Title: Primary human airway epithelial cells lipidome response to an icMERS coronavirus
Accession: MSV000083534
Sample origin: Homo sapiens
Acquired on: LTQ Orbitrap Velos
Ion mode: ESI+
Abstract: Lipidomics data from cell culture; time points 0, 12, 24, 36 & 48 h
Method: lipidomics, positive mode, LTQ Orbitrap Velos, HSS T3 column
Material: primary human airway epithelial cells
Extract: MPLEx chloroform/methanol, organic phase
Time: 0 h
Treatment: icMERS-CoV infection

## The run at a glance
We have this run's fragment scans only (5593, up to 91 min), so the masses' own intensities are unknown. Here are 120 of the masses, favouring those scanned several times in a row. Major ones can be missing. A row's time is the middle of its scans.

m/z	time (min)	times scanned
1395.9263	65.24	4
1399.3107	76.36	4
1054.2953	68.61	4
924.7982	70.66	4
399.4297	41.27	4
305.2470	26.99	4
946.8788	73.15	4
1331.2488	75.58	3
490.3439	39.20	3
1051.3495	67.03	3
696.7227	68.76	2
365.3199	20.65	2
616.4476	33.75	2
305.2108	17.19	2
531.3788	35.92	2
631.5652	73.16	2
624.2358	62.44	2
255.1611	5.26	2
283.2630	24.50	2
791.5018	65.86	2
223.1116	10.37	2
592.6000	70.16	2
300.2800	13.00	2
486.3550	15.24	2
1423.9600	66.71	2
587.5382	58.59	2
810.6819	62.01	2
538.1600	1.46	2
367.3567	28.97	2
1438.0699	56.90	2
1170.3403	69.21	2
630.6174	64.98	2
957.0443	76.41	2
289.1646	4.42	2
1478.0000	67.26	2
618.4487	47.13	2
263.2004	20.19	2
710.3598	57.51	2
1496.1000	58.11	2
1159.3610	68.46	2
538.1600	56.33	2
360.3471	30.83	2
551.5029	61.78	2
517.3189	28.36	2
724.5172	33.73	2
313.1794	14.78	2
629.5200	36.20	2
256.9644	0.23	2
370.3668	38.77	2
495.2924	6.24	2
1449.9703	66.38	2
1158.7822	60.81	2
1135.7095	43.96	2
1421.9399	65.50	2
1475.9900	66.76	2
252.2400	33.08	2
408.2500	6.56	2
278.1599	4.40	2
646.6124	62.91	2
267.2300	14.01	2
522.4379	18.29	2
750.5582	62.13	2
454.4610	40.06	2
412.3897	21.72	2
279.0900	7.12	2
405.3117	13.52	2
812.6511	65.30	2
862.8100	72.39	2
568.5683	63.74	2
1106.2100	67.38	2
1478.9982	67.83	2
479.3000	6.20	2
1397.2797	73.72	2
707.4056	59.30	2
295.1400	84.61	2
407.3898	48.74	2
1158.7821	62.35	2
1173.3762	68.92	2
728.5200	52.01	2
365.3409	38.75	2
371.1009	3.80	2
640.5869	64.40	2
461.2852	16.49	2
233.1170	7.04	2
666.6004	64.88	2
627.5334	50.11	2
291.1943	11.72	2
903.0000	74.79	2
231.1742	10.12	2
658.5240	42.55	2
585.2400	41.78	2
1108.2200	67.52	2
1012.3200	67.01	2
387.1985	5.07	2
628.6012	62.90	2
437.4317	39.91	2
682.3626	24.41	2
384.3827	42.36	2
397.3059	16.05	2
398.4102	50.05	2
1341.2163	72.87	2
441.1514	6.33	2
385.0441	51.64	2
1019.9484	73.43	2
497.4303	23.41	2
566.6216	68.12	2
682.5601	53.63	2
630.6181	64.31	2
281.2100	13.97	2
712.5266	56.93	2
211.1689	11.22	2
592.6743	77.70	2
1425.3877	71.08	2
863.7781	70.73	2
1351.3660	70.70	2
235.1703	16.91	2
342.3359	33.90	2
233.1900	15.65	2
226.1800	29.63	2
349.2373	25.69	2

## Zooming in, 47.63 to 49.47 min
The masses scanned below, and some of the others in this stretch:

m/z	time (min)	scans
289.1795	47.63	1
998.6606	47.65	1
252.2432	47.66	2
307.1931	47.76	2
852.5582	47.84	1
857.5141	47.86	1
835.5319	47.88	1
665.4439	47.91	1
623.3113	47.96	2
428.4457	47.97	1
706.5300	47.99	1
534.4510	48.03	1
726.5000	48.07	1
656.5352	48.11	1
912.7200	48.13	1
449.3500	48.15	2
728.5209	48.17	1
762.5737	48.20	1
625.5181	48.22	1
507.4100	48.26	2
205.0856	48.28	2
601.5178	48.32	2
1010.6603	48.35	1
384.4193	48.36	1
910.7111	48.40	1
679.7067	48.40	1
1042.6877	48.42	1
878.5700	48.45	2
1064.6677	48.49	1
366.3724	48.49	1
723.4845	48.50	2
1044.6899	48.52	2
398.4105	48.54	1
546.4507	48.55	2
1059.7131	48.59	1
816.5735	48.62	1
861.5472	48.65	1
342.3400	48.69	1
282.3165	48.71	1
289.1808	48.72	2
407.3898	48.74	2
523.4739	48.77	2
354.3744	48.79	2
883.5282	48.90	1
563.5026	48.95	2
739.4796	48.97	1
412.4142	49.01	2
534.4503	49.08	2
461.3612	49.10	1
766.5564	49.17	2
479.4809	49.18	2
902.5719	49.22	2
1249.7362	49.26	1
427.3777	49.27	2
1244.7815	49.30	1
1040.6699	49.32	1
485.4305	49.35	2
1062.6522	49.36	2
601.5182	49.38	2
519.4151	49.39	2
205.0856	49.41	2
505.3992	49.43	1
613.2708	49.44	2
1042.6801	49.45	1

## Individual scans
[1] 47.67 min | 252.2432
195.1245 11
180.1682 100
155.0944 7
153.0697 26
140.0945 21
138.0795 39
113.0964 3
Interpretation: Ion formula C15H30N3+; adduct and structure open. A better scan would help confirm this. Much of the strong signal is not assigned to this ion.

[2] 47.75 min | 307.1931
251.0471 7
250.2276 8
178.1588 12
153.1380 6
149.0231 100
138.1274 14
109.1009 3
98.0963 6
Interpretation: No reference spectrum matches. No confident formula. By mass alone: 153.1380 C9H17N2+, 138.1274 C9H16N+, 98.0963 C6H12N+.

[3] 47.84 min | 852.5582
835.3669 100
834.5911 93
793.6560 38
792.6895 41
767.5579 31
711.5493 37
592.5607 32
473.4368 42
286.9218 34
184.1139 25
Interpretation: Best ion formula, uncertain: C43H83NO13P+. This ion alone may not settle the call. Much of the strong signal is not assigned to this ion.

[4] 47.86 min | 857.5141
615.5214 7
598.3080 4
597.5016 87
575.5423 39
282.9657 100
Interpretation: Best ion formula, uncertain: C43H79NaO13P+. A better scan would help confirm this.

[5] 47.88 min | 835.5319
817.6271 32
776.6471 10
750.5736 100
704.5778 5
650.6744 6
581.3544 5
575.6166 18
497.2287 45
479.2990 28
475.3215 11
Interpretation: Best ion formula, uncertain: C43H80O13P+. This ion alone may not settle the call. Much of the strong signal is not assigned to this ion.

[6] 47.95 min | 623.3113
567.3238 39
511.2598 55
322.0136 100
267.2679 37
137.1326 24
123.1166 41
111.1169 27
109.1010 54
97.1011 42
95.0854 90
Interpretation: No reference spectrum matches. No confident formula. By mass alone: 137.1326 C10H17+, 123.1166 C9H15+, 111.1169 C8H15+, 109.1010 C8H13+, 97.1011 C7H13+, 95.0854 C7H11+.

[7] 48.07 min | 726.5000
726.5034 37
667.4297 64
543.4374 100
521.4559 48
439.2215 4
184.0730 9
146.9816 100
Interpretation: Likely formula C38H74NO8P ([M+Na]+, ion C38H74NNaO8P+). Estimated probability 0.87. Class: Glycerophospholipids.
Annotated peaks: 146.9816 C2H5NaO4P+ | 543.4374 C33H60NaO4+ | 667.4297 C35H65NaO8P+ (C3H9N lost) | 726.5034 C38H74NNaO8P+ (precursor)

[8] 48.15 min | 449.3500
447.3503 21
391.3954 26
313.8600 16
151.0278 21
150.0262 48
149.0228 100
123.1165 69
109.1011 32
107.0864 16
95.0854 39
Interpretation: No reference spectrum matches. No confident formula. By mass alone: 123.1165 C9H15+, 109.1011 C8H13+, 95.0854 C7H11+.

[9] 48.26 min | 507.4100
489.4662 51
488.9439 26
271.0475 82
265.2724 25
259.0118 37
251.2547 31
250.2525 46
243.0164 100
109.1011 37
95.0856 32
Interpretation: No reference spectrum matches. No confident formula. By mass alone: 109.1011 C8H13+, 95.0856 C7H11+.

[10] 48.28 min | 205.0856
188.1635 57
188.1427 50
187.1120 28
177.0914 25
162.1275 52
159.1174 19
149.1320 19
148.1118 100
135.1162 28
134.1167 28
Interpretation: Best ion formula, uncertain: C12H13O3+. This spectrum alone may not be enough to confirm it.

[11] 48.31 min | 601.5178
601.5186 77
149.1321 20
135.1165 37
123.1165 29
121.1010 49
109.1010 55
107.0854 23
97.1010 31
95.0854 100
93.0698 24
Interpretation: Likely formula C39H70O5 ([M+H-H2O]+, ion C39H69O4+). Estimated probability 0.82.
Annotated peaks: 93.0698 C7H9+ | 95.0854 C7H11+ | 97.1010 C7H13+ | 107.0854 C8H11+ | 109.1010 C8H13+ | 121.1010 C9H13+ | 123.1165 C9H15+ | 135.1165 C10H15+ | 149.1321 C11H17+ | 601.5186 C39H69O4+ (precursor)

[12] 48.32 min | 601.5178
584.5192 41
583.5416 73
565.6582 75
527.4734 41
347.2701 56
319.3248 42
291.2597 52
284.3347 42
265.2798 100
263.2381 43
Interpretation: Best ion formula, uncertain: C39H69O4+.

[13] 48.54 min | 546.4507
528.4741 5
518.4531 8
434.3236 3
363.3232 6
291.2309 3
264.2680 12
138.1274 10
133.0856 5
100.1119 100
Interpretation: Best ion formula, uncertain: C34H60NO4+. Estimated probability 0.64.
Annotated peaks: 100.1119 C6H14N+ | 138.1274 C9H16N+ | 264.2680 C18H34N+

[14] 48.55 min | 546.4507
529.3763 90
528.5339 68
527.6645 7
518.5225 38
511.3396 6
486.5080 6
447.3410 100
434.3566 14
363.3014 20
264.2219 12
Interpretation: Best ion formula, uncertain: C34H60NO4+. Much of the strong signal is not assigned to this ion.

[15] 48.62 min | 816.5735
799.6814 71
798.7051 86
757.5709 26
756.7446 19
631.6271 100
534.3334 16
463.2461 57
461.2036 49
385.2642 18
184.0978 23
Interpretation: Best ion formula, uncertain: C44H83NO10P+. A better scan would help confirm this.

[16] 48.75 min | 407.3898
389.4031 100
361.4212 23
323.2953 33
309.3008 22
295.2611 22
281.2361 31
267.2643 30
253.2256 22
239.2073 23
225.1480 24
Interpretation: Ion formula C27H51O2+; adduct and structure open. A better scan would help confirm this. Much of the strong signal is not assigned to this ion.

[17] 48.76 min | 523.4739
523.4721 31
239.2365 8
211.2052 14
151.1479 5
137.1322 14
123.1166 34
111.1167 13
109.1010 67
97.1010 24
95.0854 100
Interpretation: Best ion formula, uncertain: C33H63O4+.
Annotated peaks: 95.0854 C7H11+ | 97.1010 C7H13+ | 109.1010 C8H13+ | 111.1167 C8H15+ | 123.1166 C9H15+ | 137.1322 C10H17+ | 151.1479 C11H19+ | 211.2052 C14H27O+ | 239.2365 C16H31O+ | 523.4721 C33H63O4+ (precursor)

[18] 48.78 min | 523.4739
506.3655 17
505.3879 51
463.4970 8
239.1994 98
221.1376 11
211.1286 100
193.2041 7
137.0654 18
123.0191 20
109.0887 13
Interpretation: Ion formula C33H63O4+; adduct and structure open. A better scan would help confirm this.

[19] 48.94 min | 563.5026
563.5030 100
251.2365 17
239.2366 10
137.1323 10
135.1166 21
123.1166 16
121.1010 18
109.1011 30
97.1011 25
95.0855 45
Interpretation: Best ion formula, uncertain: C36H67O4+.
Annotated peaks: 95.0855 C7H11+ | 97.1011 C7H13+ | 109.1011 C8H13+ | 121.1010 C9H13+ | 123.1166 C9H15+ | 135.1166 C10H15+ | 137.1323 C10H17+ | 239.2366 C16H31O+ | 251.2365 C17H31O+ | 563.5030 C36H67O4+ (precursor)

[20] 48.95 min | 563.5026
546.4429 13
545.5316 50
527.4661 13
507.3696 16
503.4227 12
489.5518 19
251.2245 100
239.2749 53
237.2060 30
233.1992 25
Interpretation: Ion formula C36H67O4+; adduct and structure open. A better scan would help confirm this.

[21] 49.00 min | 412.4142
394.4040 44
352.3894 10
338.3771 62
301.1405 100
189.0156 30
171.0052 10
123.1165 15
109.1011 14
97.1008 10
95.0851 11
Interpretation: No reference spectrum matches. No confident formula. Neutral losses: H2O to 394.4040. By mass alone: 123.1165 C9H15+, 109.1011 C8H13+, 97.1008 C7H13+, 95.0851 C7H11+.

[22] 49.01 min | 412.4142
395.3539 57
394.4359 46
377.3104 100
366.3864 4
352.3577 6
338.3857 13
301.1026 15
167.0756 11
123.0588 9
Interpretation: Ion formula C26H54NO2+; adduct and structure open. A better scan would help confirm this. Much of the strong signal is not assigned to this ion.

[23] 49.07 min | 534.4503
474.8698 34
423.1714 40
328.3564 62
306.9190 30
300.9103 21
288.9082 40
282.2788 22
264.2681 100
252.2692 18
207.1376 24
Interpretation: Best ion formula, uncertain: C33H60NO4+. Estimated probability 0.80.
Annotated peaks: 207.1376 C13H19O2+ | 252.2692 C17H34N+ | 264.2681 C18H34N+ | 282.2788 C18H36NO+ | 328.3564 C21H46NO+

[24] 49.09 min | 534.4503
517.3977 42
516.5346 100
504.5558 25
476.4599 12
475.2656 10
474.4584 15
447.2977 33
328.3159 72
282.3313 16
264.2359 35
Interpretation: Best ion formula, uncertain: C33H60NO4+. A better scan would help confirm this. Much of the strong signal is not assigned to this ion.

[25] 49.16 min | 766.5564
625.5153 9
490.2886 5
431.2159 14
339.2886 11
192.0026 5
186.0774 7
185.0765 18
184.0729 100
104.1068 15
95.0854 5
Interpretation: Best ion formula, uncertain: C40H81NO10P+. Estimated probability 0.59.
Annotated peaks: 95.0854 C7H11+ | 184.0729 C5H15NO4P+ | 339.2886 C21H39O3+ | 625.5153 C34H74O7P+

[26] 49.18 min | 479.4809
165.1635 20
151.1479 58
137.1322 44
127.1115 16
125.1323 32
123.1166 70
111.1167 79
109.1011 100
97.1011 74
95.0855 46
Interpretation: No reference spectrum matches. Formula candidates: C32H63O2+ 0.86. Assuming C32H63O2+: fragments: 165.1635 C12H21+, 151.1479 C11H19+, 137.1322 C10H17+, 127.1115 C8H15O+, 125.1323 C9H17+, 123.1166 C9H15+, 111.1167 C8H15+, 109.1011 C8H13+, 97.1011 C7H13+, 95.0855 C7H11+.

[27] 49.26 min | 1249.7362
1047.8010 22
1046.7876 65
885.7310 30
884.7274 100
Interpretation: [M+Na]+ of C60H110N2O23; a weak lead is CCCCCCCCCCCCCC=CC(O)C(COC1OC(CO)C(OC2OC(CO)C(OC3OC(CO)C(O)C(O)C3NC(C)=O)C(OC3OC(CO)C(O)C(O)C3O)C2O)C(O)C1O)NC(=O)CCCCCCCCCCCCCCC or something close to it. A better scan would help confirm this. Estimated probability 0.51.

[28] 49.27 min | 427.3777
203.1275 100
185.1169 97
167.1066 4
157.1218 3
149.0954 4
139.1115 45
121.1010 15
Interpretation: Likely formula C26H50O4 ([M+H]+, ion C26H51O4+). Estimated probability 1.00.
Ranked candidates for C26H50O4 [M+H]+: bis (2ethylhexyl) sebacate, CCCCC(CC)COC(=O)CCCCCCCCC(=O)OCC(CC)CCCC (0.22) | Dioctyl sebacate, CCCCCCCCOC(=O)CCCCCCCCC(=O)OCCCCCCCC (0.09) | other (0.69)
Annotated peaks: 121.1010 C9H13+ | 139.1115 C9H15O+ | 149.0954 C10H13O+ | 185.1169 C10H17O3+ | 203.1275 C10H19O4+

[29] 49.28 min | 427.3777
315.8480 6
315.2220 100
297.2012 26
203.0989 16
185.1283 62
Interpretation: Best ion formula, uncertain: C26H51O4+. A better scan would help confirm this. Much of the strong signal is not assigned to this ion.

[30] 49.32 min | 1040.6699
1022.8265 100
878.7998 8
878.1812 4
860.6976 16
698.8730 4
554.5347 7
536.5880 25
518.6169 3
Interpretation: Best ion formula, uncertain: C52H98NO19+. This ion alone may not settle the call. Much of the strong signal is not assigned to this ion.

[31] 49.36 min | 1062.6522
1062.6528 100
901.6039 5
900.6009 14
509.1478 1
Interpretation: Likely formula C52H97NO19 ([M+Na]+, ion C52H97NNaO19+). Estimated probability 0.72.
Annotated peaks: 900.6009 C46H87NNaO14+ | 1062.6528 C52H97NNaO19+ (precursor)

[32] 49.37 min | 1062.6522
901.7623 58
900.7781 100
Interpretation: Best ion formula, uncertain: C52H97NNaO19+. A better scan would help confirm this.

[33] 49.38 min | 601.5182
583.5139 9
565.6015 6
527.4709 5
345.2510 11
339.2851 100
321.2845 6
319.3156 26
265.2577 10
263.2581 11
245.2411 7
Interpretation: Best ion formula, uncertain: C39H69O4+. Much of the strong signal is not assigned to this ion.

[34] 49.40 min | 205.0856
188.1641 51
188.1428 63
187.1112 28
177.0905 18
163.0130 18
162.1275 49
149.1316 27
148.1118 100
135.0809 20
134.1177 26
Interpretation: Best ion formula, uncertain: C12H13O3+. This spectrum alone may not be enough to confirm it.

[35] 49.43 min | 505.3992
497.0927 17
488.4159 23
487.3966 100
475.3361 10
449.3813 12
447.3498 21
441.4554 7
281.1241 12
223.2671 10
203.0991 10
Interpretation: Best ion formula, uncertain: C30H53N2O4+. Much of the strong signal is not assigned to this ion.

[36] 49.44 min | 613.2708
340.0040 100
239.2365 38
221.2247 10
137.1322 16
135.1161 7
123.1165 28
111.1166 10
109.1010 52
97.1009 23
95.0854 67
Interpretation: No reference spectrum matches. Formula candidates: C27H41N4O12+ 0.08. By mass alone: 137.1322 C10H17+, 135.1161 C10H15+, 123.1165 C9H15+, 111.1166 C8H15+, 109.1010 C8H13+, 97.1009 C7H13+, 95.0854 C7H11+.

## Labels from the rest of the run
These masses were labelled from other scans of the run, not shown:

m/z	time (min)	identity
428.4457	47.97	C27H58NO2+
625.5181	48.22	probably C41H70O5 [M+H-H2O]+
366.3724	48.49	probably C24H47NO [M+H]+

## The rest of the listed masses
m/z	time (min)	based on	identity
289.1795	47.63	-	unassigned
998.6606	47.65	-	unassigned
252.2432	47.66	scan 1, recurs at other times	probably C15H30N3+ (the spectrum may be mixed) (perhaps background, or a peak's tail)
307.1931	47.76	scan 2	unassigned
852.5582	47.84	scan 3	tentatively C43H83NO13P+ (the spectrum may be mixed)
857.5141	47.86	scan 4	tentatively C43H79NaO13P+
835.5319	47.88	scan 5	tentatively C43H80O13P+ (the spectrum may be mixed)
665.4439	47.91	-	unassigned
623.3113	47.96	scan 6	unassigned
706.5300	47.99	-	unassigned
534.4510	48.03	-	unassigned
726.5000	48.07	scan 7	probably C38H74NO8P [M+Na]+
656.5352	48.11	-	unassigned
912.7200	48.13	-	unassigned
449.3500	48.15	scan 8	unassigned
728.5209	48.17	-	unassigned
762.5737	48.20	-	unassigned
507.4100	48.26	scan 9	unassigned
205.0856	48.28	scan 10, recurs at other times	tentatively C12H13O3+ (perhaps background, or a peak's tail)
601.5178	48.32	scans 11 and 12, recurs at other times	probably C39H70O5 [M+H-H2O]+ (perhaps background, or a peak's tail)
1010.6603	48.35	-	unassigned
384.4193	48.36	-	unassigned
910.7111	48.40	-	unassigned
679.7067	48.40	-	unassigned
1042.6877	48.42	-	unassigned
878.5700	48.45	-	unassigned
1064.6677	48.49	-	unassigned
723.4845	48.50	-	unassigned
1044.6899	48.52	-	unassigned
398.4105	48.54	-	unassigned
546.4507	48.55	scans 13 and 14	tentatively C34H60NO4+
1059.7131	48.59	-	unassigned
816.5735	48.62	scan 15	tentatively C44H83NO10P+
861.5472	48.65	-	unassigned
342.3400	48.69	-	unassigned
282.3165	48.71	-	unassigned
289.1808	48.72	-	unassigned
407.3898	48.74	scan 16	probably C27H51O2+ (the spectrum may be mixed)
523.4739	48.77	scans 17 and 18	tentatively C33H63O4+
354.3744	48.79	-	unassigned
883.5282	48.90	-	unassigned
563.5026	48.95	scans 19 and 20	tentatively C36H67O4+
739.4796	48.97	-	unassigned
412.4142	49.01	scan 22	probably C26H54NO2+ (the spectrum may be mixed)
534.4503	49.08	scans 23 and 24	tentatively C33H60NO4+
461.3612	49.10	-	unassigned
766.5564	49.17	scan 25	tentatively C40H81NO10P+
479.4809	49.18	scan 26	unassigned
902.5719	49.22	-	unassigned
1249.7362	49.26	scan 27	tentatively CCCCCCCCCCCCCC=CC(O)C(COC1OC(CO)C(OC2OC(CO)C(OC3OC(CO)C(O)C(O)C3NC(C)=O)C(OC3OC(CO)C(O)C(O)C3O)C2O)C(O)C1O)NC(=O)CCCCCCCCCCCCCCC or an isomer, C60H110N2O23 [M+Na]+
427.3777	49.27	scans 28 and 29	probably C26H50O4 [M+H]+
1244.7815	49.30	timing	probably [M+NH4]+ of the molecule that gives 1249.7362 (C60H110N2O23)
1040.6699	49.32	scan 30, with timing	probably [M+H]+ of the molecule that gives 1062.6522 (C52H97NO19)
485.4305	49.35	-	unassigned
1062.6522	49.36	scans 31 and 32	probably C52H97NO19 [M+Na]+
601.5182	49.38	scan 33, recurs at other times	tentatively C39H69O4+ (the spectrum may be mixed) (perhaps background, or a peak's tail)
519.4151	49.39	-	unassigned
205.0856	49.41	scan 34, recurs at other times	tentatively C12H13O3+ (perhaps background, or a peak's tail)
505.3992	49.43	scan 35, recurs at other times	tentatively C30H53N2O4+ (the spectrum may be mixed) (perhaps background, or a peak's tail)
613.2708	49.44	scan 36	unassigned
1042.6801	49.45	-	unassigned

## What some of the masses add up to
- At 49.26 min, 2 masses probably come from one molecule, tentatively CCCCCCCCCCCCCC=CC(O)C(COC1OC(CO)C(OC2OC(CO)C(OC3OC(CO)C(O)C(O)C3NC(C)=O)C(OC3OC(CO)C(O)C(O)C3O)C2O)C(O)C1O)NC(=O)CCCCCCCCCCCCCCC or an isomer (C60H110N2O23): 1249.7362 [M+Na]+ and 1244.7815 [M+NH4]+.
- At 49.36 min, 2 masses probably come from one molecule, C52H97NO19: 1062.6522 [M+Na]+ and 1040.6699 [M+H]+.